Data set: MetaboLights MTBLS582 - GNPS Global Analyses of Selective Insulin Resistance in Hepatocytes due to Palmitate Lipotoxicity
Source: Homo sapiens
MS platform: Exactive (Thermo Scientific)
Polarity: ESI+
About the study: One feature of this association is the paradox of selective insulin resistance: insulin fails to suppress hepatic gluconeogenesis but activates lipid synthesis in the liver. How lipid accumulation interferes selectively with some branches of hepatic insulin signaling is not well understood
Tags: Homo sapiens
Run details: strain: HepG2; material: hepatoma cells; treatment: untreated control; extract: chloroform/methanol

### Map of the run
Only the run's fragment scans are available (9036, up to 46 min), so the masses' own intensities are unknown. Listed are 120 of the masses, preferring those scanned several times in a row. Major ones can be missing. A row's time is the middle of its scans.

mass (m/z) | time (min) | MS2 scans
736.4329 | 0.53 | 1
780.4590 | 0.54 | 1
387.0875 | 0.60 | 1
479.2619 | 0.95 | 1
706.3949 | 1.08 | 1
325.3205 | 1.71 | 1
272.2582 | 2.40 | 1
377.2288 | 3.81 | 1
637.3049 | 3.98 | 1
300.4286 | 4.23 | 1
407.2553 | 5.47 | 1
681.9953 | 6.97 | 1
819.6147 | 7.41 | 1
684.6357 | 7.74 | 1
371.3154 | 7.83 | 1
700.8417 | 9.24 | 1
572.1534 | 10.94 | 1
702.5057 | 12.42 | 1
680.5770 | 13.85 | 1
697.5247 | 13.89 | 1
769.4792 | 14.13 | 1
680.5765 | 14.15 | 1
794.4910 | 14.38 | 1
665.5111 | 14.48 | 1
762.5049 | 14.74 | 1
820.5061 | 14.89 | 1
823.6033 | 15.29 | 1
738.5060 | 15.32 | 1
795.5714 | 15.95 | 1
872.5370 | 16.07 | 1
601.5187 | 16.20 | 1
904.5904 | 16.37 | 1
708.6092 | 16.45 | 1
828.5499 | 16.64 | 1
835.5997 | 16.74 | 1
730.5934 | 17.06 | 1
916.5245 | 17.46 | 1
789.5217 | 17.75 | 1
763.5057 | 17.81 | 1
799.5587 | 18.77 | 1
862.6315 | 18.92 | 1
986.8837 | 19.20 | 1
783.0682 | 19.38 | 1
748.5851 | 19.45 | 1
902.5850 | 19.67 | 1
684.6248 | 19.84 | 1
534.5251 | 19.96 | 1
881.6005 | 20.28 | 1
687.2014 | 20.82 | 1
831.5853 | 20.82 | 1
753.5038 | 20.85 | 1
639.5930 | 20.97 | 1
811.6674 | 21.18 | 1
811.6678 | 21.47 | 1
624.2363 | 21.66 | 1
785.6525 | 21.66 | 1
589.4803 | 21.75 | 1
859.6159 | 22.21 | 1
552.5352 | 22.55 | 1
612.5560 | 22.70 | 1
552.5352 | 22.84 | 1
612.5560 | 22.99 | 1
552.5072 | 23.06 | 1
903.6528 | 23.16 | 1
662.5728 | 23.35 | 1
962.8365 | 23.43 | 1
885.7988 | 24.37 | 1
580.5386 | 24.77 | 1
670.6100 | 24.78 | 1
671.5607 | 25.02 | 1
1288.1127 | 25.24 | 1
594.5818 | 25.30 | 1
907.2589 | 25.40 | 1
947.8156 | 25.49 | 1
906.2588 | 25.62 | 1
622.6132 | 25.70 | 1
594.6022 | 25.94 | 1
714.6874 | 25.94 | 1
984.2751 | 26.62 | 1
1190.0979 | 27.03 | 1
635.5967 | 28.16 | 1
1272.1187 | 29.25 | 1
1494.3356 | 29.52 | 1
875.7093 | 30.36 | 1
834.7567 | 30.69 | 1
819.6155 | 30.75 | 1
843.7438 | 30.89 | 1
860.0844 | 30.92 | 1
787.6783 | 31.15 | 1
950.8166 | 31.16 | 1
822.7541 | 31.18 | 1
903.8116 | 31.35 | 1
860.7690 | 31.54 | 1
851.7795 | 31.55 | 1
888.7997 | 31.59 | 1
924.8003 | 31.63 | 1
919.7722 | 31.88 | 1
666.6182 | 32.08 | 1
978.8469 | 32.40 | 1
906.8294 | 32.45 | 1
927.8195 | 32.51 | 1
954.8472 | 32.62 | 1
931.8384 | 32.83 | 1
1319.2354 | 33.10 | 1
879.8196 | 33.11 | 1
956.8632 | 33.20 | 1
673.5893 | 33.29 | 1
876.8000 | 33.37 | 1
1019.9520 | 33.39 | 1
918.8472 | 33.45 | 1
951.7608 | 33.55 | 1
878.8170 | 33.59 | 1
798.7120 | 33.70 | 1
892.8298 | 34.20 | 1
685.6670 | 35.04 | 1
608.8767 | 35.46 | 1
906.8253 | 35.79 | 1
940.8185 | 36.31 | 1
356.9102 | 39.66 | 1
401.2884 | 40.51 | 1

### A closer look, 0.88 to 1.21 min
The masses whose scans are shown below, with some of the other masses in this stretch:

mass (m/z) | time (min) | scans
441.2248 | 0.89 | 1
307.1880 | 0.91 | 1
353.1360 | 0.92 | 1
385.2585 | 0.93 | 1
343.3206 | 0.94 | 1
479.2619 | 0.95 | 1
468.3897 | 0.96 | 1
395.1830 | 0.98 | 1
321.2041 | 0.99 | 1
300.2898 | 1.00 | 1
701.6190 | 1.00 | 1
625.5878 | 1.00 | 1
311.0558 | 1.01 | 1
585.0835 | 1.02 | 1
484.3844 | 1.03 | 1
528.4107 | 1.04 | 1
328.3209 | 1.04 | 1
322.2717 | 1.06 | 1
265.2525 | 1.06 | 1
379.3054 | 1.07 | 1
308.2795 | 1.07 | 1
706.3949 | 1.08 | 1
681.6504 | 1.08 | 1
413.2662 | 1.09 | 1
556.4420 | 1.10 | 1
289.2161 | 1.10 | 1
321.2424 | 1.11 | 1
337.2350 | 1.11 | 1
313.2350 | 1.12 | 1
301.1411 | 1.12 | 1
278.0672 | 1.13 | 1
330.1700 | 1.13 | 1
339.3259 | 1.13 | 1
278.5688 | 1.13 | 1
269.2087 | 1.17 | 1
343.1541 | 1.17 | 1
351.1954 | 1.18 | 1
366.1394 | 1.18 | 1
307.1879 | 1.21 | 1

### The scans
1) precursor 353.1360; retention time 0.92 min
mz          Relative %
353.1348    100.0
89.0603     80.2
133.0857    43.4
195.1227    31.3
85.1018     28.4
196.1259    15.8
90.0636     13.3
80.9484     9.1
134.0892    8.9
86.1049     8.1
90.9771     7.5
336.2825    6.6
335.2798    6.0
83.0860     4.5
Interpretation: Low-mass fragments fit 89.0603 C4H9O2+, 85.1018 C6H13+, 83.0860 C6H11+.

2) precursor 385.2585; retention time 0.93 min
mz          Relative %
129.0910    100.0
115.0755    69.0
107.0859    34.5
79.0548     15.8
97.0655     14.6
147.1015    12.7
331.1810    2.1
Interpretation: Best formula C21H36O6 as [M+H]+; not identified further.
Fragment ions: 147.1015 C7H15O3+; 129.0910 C7H13O2+; 115.0755 C6H11O2+; 107.0859 C8H11+; 97.0655 C6H9O+; 79.0548 C6H7+

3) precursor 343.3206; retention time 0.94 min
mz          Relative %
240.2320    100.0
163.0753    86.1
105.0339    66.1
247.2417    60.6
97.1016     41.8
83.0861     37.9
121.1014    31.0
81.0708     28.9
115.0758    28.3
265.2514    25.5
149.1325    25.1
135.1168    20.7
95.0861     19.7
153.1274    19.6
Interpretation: Ion C21H43O3+, likely [M+H]+ of C21H42O3; structure open. Likely class: Fatty Acyls.
Fragment ions: 153.1274 C10H17O+; 149.1325 C11H17+; 135.1168 C10H15+; 121.1014 C9H13+; 115.0758 C6H11O2+; 97.1016 C7H13+; 95.0861 C7H11+; 83.0861 C6H11+; 81.0708 C6H9+

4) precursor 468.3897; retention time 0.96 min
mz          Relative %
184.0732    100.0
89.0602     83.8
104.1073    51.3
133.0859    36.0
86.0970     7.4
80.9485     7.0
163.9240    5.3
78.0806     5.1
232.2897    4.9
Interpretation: Low-mass fragments fit 133.0859 C6H13O3+, 104.1073 C5H14NO+, 89.0602 C4H9O2+, 86.0970 C5H12N+.

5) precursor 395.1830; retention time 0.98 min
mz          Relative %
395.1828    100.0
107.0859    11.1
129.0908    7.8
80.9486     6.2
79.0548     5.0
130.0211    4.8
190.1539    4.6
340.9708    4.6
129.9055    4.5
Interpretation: Best ion formula, uncertain: C22H28NaO5+.

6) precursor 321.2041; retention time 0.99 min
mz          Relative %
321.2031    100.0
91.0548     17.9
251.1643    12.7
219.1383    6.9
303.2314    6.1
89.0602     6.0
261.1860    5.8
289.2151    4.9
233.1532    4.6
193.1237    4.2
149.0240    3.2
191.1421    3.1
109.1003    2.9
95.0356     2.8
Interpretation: Low-mass fragments fit 95.0356 C3H3N4+, 91.0548 C7H7+, 89.0602 C4H9O2+.

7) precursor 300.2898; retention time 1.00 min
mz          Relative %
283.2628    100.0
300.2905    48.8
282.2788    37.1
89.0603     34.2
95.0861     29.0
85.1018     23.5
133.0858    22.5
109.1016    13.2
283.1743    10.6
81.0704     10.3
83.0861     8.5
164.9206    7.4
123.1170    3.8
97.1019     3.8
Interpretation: The ion is C18H38NO2+.

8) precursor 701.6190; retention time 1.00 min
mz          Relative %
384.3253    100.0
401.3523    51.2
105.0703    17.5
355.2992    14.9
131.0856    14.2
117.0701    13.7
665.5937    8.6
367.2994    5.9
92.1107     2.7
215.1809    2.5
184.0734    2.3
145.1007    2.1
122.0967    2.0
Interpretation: Best ion formula, uncertain: C44H81N2O4+. Likely class: Fatty Acyls.
Ranked candidates for C44H80N2O4 [M+H]+: CCCCCCC(O)CCCCCCCCCCC(=O)NCc1cccc(CNC(=O)CCCCCCCCCCC(O)CCCCCC)c1: 0.33; none of these: 0.67
Fragment ions: 131.0856 C10H11+; 117.0701 C9H9+; 105.0703 C8H9+

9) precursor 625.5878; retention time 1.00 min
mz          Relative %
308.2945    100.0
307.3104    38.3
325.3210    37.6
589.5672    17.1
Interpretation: The ion is C38H77N2O4+.

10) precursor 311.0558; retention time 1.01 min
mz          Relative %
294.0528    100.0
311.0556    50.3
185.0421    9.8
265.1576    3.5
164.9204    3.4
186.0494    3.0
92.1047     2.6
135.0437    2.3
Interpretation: Ranked ion formulas (unconfirmed): C17H11O6+, score 0.19.

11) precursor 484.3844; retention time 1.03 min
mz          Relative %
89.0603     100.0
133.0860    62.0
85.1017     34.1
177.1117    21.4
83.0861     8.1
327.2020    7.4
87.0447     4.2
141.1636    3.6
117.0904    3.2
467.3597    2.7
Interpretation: Tentatively CCCCCCCCCCOCCOCCOCCOCCOCCOCCOCCO or a related isomer (C24H50O8, [M+NH4]+). Likely class: Organooxygen compounds.
Fragment ions: 327.2020 C14H31O8+ loss of C10H23N; 133.0860 C6H13O3+; 89.0603 C4H9O2+; 87.0447 C4H7O2+; 85.1017 C6H13+; 83.0861 C6H11+

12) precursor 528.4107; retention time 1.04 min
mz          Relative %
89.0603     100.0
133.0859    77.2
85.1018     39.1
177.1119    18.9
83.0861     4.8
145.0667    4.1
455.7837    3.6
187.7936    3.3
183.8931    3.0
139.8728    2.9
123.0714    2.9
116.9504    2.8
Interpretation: Tentatively CCCCCCCCCCOCCOCCOCCOCCOCCOCCOCCOCCO or a related isomer (C26H54O9, [M+NH4]+). Likely class: Organooxygen compounds.
Ranked candidates for C26H54O9 [M+NH4]+: CCCCCCCCCCOCCOCCOCCOCCOCCOCCOCCOCCO: 0.47; CC(C)CCCCCCCOCCOCCOCCOCCOCCOCCOCCOCCO: 0.08; CCCCCC(CCC)COCCOCCOCCOCCOCCOCCOCCOCCO: 0.04; none of these: 0.41
Fragment ions: 177.1119 C8H17O4+; 133.0859 C6H13O3+; 89.0603 C4H9O2+; 85.1018 C6H13+; 83.0861 C6H11+

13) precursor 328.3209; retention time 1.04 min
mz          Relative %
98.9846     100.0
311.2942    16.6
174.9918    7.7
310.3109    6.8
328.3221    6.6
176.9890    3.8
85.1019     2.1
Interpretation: The ion is C20H42NO2+. Some main peaks are unassigned, so the spectrum may be mixed.

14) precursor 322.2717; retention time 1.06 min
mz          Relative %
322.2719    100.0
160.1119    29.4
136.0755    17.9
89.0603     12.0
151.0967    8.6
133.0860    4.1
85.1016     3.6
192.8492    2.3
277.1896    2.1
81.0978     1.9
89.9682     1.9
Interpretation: The ion is C18H37NNaO2+. This ion alone may not settle the call.

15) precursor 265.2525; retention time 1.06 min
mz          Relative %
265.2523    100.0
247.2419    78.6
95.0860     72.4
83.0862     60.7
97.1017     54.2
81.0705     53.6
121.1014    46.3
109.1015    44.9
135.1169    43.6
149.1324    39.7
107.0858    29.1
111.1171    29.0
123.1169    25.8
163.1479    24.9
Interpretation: The ion is C18H33O+. Likely class: Fatty Acyls.
Fragment ions: 265.2523 C18H33O+ (precursor); 247.2419 C18H31+ loss of H2O; 163.1479 C12H19+ loss of C6H14O; 149.1324 C11H17+ loss of C7H16O; 135.1169 C10H15+ loss of C8H18O; 123.1169 C9H15+ loss of C9H18O; 121.1014 C9H13+ loss of C9H20O; 111.1171 C8H15+ loss of C10H18O; 109.1015 C8H13+ loss of C10H20O; 107.0858 C8H11+ loss of C10H22O; 97.1017 C7H13+ loss of C11H20O; 95.0860 C7H11+ loss of C11H22O; 83.0862 C6H11+ loss of C12H22O; 81.0705 C6H9+ loss of C12H24O

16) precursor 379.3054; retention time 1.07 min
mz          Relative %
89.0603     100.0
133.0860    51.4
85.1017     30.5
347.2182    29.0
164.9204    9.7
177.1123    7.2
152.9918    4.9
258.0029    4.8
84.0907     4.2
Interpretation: Tentatively 2-[2-[2-[2-(2-decoxyethoxy)ethoxy]ethoxy]ethoxy]ethanol, CCCCCCCCCCOCCOCCOCCOCCOCCO or a related isomer (C20H42O6, [M+H]+). Likely class: Organooxygen compounds.
Ranked candidates for C20H42O6 [M+H]+: 2-[2-[2-[2-(2-decoxyethoxy)ethoxy]ethoxy]ethoxy]ethanol, CCCCCCCCCCOCCOCCOCCOCCOCCO: 0.36; CCCCCCC(C)CCOCCOCCOCCOCCOCCO: 0.06; none of these: 0.58
Fragment ions: 177.1123 C8H17O4+; 133.0860 C6H13O3+; 89.0603 C4H9O2+; 85.1017 C6H13+

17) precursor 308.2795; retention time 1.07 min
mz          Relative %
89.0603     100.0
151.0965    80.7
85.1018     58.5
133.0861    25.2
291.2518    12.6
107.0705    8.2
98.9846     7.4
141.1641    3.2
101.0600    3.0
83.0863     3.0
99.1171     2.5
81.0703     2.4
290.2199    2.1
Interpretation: Tentatively 2-[2-(2-decoxyethoxy)ethoxy]ethanol, CCCCCCCCCCOCCOCCOCCO or a related isomer (C16H34O4, [M+NH4]+). Likely class: Organooxygen compounds.
Ranked candidates for C16H34O4 [M+NH4]+: 2-[2-(2-decoxyethoxy)ethoxy]ethanol, CCCCCCCCCCOCCOCCOCCO: 0.44; 2-[2-[2-(8-methylnonoxy)ethoxy]ethoxy]ethanol, CC(C)CCCCCCCOCCOCCOCCO: 0.11; none of these: 0.45
Fragment ions: 151.0965 C6H15O4+ loss of C10H23N; 107.0705 C4H11O3+; 85.1018 C6H13+

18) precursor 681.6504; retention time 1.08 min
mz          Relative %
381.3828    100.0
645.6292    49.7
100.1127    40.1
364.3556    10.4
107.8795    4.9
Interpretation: Best ion formula, uncertain: C42H85N2O4+.

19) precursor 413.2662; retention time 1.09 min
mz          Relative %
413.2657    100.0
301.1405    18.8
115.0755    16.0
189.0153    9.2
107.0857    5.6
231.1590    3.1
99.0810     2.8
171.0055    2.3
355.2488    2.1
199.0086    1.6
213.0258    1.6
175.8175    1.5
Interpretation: The ion is C24H38NaO4+.

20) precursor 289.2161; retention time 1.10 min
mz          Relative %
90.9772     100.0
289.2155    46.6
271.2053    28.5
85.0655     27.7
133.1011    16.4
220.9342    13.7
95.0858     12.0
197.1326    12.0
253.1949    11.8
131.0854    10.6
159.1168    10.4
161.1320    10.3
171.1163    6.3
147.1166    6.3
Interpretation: The ion is C19H29O2+.

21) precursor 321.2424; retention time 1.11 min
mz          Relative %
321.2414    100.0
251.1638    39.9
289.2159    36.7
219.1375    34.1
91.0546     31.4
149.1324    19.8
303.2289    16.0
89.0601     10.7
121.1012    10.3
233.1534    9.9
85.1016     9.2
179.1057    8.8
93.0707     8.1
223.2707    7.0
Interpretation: The ion is C20H33O3+.

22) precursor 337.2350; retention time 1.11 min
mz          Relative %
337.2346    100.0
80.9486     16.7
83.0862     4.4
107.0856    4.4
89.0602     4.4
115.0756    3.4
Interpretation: Low-mass fragments fit 115.0756 C6H11O2+, 107.0856 C8H11+, 89.0602 C4H9O2+, 83.0862 C6H11+.

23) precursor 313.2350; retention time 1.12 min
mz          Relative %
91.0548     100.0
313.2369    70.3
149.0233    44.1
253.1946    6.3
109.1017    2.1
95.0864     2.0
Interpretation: Ion C16H34NaO4+, likely [M+Na]+ of C16H34O4; structure open. Likely class: Organooxygen compounds. This ion alone may not settle the call.
Fragment ions: 313.2369 C16H34NaO4+ (precursor); 91.0548 C7H7+

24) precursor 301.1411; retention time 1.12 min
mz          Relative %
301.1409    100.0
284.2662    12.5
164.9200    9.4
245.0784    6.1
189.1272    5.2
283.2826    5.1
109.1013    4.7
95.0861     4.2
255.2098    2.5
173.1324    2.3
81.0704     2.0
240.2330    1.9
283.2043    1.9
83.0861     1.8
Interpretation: Best ion formula, uncertain: C16H22NaO4+. Possibly formed in the source.

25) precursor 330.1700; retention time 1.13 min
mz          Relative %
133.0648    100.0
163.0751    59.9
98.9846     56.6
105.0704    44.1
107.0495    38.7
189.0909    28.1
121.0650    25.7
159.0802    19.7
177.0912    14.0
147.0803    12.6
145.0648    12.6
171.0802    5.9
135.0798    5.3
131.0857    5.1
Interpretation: Tentatively c1cc(OCC2CO2)ccc1Cc1ccc(OCC2CO2)cc1 or a related isomer (C19H20O4, [M+NH4]+). Likely class: Benzene and substituted derivatives.
Ranked candidates for C19H20O4 [M+NH4]+: c1cc(OCC2CO2)ccc1Cc1ccc(OCC2CO2)cc1: 0.15; c1ccc(OCC2CO2)c(Cc2ccccc2OCC2CO2)c1: 0.12; c1ccc(OCC2CO2)c(Cc2ccc(OCC3CO3)cc2)c1: 0.07; none of these: 0.66
Fragment ions: 189.0909 C12H13O2+ loss of C7H11NO2; 177.0912 C11H13O2+ loss of C8H11NO2; 171.0802 C12H11O+ loss of C7H13NO3; 163.0751 C10H11O2+ loss of C9H13NO2; 159.0802 C11H11O+ loss of C8H13NO3; 147.0803 C10H11O+ loss of C9H13NO3; 145.0648 C10H9O+ loss of C9H15NO3; 133.0648 C9H9O+ loss of C10H15NO3; 131.0857 C10H11+ loss of C9H13NO4; 121.0650 C8H9O+; 107.0495 C7H7O+; 105.0704 C8H9+

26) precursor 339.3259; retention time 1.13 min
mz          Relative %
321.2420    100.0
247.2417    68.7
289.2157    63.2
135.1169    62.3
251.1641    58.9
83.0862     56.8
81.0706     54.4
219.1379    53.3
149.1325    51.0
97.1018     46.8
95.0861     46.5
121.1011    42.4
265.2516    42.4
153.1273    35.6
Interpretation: The ion is C22H43O2+. Likely class: Fatty Acyls.
Fragment ions: 153.1273 C10H17O+ loss of C12H26O; 149.1325 C11H17+; 135.1169 C10H15+; 121.1011 C9H13+; 97.1018 C7H13+; 95.0861 C7H11+; 83.0862 C6H11+; 81.0706 C6H9+

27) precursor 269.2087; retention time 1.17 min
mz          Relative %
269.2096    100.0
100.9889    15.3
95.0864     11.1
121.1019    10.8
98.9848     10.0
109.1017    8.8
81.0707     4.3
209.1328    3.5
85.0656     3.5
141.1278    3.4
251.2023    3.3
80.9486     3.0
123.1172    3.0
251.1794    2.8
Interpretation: Unknown.

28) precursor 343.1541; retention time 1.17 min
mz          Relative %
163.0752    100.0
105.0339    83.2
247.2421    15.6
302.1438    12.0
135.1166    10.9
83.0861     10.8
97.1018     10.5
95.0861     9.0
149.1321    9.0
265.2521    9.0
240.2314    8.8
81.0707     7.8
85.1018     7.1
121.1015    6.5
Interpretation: Tentatively Di(propylene glycol) dibenzoate, CC(COCC(C)OC(=O)c1ccccc1)OC(=O)c1ccccc1 or a related isomer (C20H22O5, [M+H]+).
Ranked candidates for C20H22O5 [M+H]+: Di(propylene glycol) dibenzoate, CC(COCC(C)OC(=O)c1ccccc1)OC(=O)c1ccccc1: 0.25; 3-(3-benzoyloxypropoxy)propyl benzoate, O=C(OCCCOCCCOC(=O)c1ccccc1)c1ccccc1: 0.17; 2-(2-benzoyloxypropoxy)propyl benzoate, CC(COC(=O)c1ccccc1)OCC(C)OC(=O)c1ccccc1: 0.07; 2-(1-benzoyloxypropan-2-yloxy)propyl benzoate, CC(COC(=O)c1ccccc1)OC(C)COC(=O)c1ccccc1: 0.05; none of these: 0.46
Fragment ions: 163.0752 C10H11O2+ loss of C10H12O3; 149.1321 C11H17+ loss of C9H6O5; 135.1166 C10H15+; 121.1015 C9H13+; 105.0339 C7H5O+; 97.1018 C7H13+; 95.0861 C7H11+; 85.1018 C6H13+; 83.0861 C6H11+; 81.0707 C6H9+

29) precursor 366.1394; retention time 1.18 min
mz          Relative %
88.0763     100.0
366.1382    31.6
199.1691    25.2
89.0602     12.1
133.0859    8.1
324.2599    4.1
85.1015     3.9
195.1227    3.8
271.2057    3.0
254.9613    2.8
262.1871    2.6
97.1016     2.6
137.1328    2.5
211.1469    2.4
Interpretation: Low-mass fragments fit 89.0602 C4H9O2+, 88.0763 C4H10NO+.

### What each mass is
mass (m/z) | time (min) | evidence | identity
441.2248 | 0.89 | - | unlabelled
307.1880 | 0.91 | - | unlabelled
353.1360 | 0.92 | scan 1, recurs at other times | unlabelled (perhaps background, or a peak's tail)
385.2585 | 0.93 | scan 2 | probably C21H36O6 [M+H]+
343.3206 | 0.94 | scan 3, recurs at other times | probably C21H42O3 [M+H]+ (perhaps background, or a peak's tail)
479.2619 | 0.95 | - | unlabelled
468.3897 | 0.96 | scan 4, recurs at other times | unlabelled (perhaps background, or a peak's tail)
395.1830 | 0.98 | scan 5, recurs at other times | tentatively C22H28NaO5+ (perhaps background, or a peak's tail)
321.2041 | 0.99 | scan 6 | unlabelled
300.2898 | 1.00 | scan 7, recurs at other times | probably C18H38NO2+ (perhaps background, or a peak's tail)
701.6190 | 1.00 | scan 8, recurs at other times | tentatively C44H81N2O4+ (perhaps background, or a peak's tail)
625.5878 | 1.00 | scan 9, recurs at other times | probably C38H77N2O4+ (perhaps background, or a peak's tail)
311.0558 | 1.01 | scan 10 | unlabelled
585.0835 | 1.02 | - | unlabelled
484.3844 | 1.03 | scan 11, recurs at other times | tentatively CCCCCCCCCCOCCOCCOCCOCCOCCOCCOCCO or an isomer, C24H50O8 [M+NH4]+, usually a lab contaminant (perhaps background, or a peak's tail)
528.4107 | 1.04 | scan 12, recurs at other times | tentatively CCCCCCCCCCOCCOCCOCCOCCOCCOCCOCCOCCO or an isomer, C26H54O9 [M+NH4]+, usually a lab contaminant (perhaps background, or a peak's tail)
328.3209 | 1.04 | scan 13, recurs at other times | probably C20H42NO2+ (the spectrum may be mixed) (perhaps background, or a peak's tail)
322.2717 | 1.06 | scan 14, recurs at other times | probably C18H37NNaO2+ (perhaps background, or a peak's tail)
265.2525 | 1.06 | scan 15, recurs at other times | C18H33O+ (perhaps background, or a peak's tail)
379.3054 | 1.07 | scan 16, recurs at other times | tentatively 2-[2-[2-[2-(2-decoxyethoxy)ethoxy]ethoxy]ethoxy]ethanol or an isomer, C20H42O6 [M+H]+, usually a lab contaminant (perhaps background, or a peak's tail)
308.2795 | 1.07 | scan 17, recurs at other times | tentatively 2-[2-(2-decoxyethoxy)ethoxy]ethanol or an isomer, C16H34O4 [M+NH4]+, usually a lab contaminant (perhaps background, or a peak's tail)
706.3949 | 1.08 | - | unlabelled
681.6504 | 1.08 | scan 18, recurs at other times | tentatively C42H85N2O4+ (perhaps background, or a peak's tail)
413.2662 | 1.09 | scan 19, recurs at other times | probably C24H38NaO4+ (perhaps background, or a peak's tail)
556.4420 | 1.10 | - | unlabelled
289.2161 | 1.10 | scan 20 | probably C19H29O2+
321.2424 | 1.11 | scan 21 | probably C20H33O3+
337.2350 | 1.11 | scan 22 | unlabelled
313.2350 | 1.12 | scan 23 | probably C16H34O4 [M+Na]+
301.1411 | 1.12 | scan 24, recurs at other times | tentatively C16H22NaO4+ (perhaps background, or a peak's tail)
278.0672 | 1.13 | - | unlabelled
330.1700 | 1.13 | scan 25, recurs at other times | tentatively c1cc(OCC2CO2)ccc1Cc1ccc(OCC2CO2)cc1 or an isomer, C19H20O4 [M+NH4]+, usually a lab contaminant (perhaps background, or a peak's tail)
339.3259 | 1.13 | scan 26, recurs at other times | C22H43O2+ (perhaps background, or a peak's tail)
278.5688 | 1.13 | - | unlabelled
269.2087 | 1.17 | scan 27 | unlabelled
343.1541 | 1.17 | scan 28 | tentatively Di(propylene glycol) dibenzoate or an isomer, C20H22O5 [M+H]+, usually a lab contaminant
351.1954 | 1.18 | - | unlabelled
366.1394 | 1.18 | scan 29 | unlabelled
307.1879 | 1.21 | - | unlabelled